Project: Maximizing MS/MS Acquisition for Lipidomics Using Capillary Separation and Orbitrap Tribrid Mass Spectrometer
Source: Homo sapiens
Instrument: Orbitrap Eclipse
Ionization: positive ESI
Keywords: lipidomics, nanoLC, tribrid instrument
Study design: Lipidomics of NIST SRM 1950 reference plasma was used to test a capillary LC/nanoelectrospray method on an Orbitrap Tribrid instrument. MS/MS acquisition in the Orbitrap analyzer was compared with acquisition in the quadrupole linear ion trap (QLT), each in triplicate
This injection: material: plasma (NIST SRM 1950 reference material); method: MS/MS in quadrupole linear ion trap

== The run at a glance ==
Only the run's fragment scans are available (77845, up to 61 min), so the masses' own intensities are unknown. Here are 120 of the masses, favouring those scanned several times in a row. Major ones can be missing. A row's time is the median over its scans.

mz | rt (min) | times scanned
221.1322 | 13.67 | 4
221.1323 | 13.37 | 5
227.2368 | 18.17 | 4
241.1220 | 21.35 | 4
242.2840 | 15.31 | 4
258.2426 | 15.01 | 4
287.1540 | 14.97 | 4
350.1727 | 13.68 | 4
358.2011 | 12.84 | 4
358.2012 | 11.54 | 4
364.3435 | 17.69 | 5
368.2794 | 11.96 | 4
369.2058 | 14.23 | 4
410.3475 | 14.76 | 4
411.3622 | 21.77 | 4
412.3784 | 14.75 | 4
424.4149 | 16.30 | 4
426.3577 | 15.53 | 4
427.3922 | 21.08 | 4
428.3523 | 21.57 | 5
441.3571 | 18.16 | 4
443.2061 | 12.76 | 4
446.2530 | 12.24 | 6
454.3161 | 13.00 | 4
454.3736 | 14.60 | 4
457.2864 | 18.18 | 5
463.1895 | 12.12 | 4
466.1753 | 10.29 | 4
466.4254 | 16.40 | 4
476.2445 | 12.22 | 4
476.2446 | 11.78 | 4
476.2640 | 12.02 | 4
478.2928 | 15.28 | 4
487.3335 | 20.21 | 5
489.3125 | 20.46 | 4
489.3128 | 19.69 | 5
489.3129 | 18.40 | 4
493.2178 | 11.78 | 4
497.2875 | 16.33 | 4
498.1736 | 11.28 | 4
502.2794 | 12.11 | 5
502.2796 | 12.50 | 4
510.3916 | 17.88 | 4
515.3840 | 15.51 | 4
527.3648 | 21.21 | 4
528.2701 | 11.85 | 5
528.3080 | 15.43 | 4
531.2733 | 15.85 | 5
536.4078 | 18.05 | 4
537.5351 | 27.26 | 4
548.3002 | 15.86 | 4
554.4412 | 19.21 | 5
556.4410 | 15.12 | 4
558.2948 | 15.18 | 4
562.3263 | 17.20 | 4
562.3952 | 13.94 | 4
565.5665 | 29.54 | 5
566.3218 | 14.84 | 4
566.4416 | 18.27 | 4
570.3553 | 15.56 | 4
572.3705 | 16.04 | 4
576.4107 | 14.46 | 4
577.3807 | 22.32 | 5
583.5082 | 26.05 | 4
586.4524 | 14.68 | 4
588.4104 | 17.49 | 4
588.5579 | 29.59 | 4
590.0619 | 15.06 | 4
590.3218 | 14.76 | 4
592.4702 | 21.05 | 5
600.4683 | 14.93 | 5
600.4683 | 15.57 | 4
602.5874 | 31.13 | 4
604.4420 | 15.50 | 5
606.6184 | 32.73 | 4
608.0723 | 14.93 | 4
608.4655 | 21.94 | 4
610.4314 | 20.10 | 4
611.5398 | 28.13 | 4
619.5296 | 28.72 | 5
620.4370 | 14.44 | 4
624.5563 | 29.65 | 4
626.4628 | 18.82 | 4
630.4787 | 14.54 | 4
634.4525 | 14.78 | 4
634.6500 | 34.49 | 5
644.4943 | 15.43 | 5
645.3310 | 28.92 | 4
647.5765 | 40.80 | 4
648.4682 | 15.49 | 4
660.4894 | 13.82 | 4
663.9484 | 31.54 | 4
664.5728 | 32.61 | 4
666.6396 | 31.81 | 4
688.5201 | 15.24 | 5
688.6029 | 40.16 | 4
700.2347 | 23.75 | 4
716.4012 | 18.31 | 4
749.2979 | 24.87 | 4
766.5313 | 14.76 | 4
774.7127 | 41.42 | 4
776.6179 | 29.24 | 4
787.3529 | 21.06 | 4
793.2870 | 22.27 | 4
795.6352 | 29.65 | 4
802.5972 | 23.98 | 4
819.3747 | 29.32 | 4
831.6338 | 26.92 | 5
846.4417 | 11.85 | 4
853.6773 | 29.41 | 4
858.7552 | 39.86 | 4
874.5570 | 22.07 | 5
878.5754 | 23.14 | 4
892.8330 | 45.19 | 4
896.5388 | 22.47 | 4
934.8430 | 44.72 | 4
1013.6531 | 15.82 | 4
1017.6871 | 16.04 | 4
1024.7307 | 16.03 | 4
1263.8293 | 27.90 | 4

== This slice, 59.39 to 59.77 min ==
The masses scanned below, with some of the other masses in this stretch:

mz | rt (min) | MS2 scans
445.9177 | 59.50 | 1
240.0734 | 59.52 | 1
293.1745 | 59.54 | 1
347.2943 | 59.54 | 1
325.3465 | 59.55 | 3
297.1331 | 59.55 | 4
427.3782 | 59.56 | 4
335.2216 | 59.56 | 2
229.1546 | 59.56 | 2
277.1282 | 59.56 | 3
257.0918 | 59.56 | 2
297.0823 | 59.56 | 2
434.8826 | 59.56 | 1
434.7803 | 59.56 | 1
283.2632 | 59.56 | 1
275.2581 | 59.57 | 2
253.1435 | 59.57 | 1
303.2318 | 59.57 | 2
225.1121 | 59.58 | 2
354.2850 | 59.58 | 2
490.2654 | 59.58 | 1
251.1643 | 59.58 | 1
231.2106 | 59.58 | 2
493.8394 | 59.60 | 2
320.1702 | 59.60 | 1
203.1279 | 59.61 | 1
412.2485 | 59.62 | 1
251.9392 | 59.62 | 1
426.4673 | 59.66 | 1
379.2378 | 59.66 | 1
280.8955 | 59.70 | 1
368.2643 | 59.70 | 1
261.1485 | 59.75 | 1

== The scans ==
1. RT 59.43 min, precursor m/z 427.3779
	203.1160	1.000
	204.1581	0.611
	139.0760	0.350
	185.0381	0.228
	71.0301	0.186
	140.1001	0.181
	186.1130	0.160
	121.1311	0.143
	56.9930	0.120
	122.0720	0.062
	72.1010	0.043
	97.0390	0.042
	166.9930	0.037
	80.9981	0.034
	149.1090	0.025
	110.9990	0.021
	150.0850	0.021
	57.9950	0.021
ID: Ion formula C26H51O4+; adduct and structure open. This scan alone may not settle the call. Much of the strong signal is not assigned to this ion.

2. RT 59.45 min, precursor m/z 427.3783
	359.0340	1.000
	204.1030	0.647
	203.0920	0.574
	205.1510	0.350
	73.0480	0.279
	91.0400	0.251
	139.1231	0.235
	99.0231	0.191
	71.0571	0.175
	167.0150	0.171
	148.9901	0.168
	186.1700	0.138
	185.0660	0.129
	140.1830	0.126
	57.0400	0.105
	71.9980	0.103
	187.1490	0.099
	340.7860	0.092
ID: Ion formula C26H51O4+; adduct and structure open. This scan alone may not settle the call. Much of the strong signal is not assigned to this ion.

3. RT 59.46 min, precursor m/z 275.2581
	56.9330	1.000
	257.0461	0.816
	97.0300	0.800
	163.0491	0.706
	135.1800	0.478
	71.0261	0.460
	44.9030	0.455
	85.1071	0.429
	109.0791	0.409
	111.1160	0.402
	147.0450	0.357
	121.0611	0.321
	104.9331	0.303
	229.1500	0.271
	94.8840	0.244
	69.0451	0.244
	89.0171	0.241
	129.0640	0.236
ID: No annotation.

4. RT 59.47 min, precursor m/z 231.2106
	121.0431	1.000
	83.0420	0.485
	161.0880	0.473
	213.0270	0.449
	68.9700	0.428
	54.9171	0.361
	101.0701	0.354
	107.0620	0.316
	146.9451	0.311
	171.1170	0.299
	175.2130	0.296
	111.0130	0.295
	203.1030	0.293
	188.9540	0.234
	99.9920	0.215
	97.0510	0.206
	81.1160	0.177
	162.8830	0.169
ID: Unassigned.

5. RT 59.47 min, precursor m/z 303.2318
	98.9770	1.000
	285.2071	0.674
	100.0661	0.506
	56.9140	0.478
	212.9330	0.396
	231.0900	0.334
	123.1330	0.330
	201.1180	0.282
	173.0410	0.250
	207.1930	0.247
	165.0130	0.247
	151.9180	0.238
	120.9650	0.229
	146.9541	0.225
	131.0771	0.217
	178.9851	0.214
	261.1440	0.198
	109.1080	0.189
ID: Ion formula probably C20H31O2+. Much of the strong signal is not assigned to this ion.

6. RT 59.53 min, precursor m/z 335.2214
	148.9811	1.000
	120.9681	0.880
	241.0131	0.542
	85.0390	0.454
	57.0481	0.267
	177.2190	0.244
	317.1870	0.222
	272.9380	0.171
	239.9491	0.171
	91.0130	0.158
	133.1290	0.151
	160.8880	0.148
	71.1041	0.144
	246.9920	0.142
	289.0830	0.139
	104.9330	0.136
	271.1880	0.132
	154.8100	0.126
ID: Ion formula probably C20H31O4+.

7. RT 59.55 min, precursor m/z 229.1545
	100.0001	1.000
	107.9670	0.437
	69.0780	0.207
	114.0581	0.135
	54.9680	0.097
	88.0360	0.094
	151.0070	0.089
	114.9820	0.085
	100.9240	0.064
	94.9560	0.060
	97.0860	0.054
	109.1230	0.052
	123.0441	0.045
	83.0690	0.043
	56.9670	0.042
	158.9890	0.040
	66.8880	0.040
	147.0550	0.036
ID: Ion formula probably C11H21N2O3+. This scan alone may not settle the call. Much of the strong signal is not assigned to this ion.

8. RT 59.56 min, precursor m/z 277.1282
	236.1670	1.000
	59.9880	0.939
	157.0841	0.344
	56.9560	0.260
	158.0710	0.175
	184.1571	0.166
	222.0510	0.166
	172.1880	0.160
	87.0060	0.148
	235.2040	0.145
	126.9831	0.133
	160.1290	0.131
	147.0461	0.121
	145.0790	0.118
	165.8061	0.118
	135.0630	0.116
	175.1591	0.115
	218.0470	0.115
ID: Unassigned.

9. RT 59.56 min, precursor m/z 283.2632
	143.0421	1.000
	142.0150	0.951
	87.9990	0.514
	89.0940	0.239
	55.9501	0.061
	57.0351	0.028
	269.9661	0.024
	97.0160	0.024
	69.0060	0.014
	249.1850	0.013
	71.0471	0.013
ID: Ion formula probably C18H35O2+. Much of the strong signal is not assigned to this ion.

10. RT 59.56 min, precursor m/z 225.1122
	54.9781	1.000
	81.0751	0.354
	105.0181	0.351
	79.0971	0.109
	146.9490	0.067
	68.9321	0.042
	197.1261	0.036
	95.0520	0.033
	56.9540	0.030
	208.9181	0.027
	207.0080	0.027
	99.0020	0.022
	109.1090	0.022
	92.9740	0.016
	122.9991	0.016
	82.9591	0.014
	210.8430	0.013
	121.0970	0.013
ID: Ion formula C12H17O4+; adduct and structure open. This scan alone may not settle the call.

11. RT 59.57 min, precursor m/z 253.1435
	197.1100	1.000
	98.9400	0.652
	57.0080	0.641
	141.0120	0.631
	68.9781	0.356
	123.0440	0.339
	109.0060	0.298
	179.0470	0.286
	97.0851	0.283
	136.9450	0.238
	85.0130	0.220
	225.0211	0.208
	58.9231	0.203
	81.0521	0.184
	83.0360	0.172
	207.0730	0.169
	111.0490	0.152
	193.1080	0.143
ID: No confident match or formula.

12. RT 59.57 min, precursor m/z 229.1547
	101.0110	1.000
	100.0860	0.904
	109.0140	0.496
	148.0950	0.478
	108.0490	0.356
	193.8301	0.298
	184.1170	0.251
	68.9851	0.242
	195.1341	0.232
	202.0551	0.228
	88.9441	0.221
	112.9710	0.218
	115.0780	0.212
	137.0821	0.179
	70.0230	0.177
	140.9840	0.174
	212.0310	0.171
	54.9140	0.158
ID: Ion formula probably C11H21N2O3+. This scan alone may not settle the call. Much of the strong signal is not assigned to this ion.

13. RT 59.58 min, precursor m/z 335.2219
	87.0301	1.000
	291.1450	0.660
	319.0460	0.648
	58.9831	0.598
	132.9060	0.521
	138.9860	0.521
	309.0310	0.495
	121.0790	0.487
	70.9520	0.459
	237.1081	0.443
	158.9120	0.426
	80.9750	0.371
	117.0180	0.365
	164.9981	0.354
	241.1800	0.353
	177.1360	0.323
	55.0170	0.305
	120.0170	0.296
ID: Ion formula probably C20H31O4+. Much of the strong signal is not assigned to this ion.

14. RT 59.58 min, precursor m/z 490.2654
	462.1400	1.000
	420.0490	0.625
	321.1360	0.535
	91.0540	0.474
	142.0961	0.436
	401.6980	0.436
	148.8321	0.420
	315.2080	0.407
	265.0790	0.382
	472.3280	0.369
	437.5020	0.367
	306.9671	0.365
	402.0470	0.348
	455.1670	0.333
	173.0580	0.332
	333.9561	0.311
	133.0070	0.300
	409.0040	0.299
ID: No confident match or formula.

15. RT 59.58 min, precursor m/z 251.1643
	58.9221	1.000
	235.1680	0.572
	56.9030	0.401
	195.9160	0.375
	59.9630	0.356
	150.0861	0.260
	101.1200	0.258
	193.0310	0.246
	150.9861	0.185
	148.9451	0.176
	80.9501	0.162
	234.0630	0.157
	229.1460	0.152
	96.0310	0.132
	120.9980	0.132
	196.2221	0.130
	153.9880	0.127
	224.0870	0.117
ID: Ion formula probably C15H23O3+. Much of the strong signal is not assigned to this ion.

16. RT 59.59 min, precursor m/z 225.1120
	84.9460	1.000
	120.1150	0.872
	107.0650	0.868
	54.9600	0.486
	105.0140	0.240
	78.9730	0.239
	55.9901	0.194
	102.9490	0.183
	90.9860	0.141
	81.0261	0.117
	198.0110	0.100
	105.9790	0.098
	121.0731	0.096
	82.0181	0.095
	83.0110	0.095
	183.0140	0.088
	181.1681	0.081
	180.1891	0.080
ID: Ion formula C12H17O4+; adduct and structure open. This scan alone may not settle the call. Much of the strong signal is not assigned to this ion.

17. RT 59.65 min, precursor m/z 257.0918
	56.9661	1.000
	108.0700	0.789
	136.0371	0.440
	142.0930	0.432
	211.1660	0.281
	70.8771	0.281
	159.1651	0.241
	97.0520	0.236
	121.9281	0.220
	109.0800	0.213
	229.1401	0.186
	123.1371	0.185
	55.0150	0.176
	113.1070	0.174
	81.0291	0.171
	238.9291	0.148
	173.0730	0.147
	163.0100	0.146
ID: Unknown.

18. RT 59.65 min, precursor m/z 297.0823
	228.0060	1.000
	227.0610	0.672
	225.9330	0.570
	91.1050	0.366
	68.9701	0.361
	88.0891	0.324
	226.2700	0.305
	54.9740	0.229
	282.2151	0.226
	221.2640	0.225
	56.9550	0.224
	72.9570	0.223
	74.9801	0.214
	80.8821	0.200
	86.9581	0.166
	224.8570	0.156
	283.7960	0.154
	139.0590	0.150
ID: No annotation.

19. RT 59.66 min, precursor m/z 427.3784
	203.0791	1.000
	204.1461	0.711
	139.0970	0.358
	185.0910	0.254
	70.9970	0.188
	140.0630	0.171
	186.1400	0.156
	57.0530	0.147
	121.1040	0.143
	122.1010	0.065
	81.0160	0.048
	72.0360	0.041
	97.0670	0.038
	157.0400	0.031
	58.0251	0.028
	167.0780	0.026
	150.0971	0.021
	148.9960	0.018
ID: Ion formula C26H51O4+; adduct and structure open. This scan alone may not settle the call. Much of the strong signal is not assigned to this ion.

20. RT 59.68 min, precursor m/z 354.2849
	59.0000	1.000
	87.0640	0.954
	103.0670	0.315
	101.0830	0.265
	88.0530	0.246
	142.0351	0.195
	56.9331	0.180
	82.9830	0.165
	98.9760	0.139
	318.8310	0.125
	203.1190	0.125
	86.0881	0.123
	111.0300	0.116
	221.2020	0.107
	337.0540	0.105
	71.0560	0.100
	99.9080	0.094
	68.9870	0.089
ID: No confident match or formula.

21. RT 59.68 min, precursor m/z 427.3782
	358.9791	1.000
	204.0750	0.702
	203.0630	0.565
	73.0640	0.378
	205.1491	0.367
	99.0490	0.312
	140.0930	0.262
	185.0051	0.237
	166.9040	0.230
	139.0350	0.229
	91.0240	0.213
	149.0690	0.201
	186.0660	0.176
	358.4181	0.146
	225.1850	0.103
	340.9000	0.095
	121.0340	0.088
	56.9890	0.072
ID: Ion formula probably C26H51O4+. Much of the strong signal is not assigned to this ion.

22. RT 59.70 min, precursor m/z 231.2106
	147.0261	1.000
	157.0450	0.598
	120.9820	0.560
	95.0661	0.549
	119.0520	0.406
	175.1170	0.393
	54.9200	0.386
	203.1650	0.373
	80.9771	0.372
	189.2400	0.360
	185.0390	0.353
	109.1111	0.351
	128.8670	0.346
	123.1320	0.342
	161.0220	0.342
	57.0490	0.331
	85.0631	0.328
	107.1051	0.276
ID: Unknown.

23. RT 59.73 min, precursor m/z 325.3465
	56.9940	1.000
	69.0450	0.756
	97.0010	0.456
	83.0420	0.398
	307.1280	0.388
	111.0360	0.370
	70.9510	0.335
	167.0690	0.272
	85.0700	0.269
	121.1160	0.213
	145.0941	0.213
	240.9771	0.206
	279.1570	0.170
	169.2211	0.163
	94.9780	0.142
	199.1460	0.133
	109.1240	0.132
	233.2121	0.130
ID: No annotation.

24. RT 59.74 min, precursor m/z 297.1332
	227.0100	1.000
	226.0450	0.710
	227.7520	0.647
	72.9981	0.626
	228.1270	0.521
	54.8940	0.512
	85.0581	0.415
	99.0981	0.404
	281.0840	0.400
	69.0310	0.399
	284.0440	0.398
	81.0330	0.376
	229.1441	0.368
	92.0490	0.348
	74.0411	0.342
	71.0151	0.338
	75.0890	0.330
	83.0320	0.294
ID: No annotation.

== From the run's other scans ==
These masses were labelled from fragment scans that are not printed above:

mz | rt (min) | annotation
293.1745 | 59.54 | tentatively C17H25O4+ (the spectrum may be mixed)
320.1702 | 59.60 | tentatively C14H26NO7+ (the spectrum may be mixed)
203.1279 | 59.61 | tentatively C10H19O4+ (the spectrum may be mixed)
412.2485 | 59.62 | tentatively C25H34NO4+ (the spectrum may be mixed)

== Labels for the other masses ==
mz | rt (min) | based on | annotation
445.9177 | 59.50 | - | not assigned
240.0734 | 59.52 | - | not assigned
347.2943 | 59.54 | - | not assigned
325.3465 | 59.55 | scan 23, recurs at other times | not assigned (perhaps background, or a peak's tail)
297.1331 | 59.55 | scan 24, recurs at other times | not assigned (perhaps background, or a peak's tail)
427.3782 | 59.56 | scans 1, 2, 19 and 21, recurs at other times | probably C26H51O4+ (the spectrum may be mixed) (perhaps background, or a peak's tail)
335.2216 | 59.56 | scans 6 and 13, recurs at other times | tentatively C20H31O4+ (perhaps background, or a peak's tail)
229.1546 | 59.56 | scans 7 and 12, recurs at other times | tentatively C11H21N2O3+ (the spectrum may be mixed) (perhaps background, or a peak's tail)
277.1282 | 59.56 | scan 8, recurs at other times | not assigned (perhaps background, or a peak's tail)
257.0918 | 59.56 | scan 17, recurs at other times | not assigned (perhaps background, or a peak's tail)
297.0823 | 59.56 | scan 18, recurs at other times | not assigned (perhaps background, or a peak's tail)
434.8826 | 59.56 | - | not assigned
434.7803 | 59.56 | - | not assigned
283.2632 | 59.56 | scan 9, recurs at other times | tentatively C18H35O2+ (the spectrum may be mixed) (perhaps background, or a peak's tail)
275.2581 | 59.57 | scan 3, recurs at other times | not assigned (perhaps background, or a peak's tail)
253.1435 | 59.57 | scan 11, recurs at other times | not assigned (perhaps background, or a peak's tail)
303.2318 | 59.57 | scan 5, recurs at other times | tentatively C20H31O2+ (the spectrum may be mixed) (perhaps background, or a peak's tail)
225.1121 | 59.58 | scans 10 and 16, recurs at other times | probably C12H17O4+ (perhaps background, or a peak's tail)
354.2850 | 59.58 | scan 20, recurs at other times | not assigned (perhaps background, or a peak's tail)
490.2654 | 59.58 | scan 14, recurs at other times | not assigned (perhaps background, or a peak's tail)
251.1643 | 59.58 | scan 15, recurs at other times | tentatively C15H23O3+ (the spectrum may be mixed) (perhaps background, or a peak's tail)
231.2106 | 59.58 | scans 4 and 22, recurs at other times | not assigned (perhaps background, or a peak's tail)
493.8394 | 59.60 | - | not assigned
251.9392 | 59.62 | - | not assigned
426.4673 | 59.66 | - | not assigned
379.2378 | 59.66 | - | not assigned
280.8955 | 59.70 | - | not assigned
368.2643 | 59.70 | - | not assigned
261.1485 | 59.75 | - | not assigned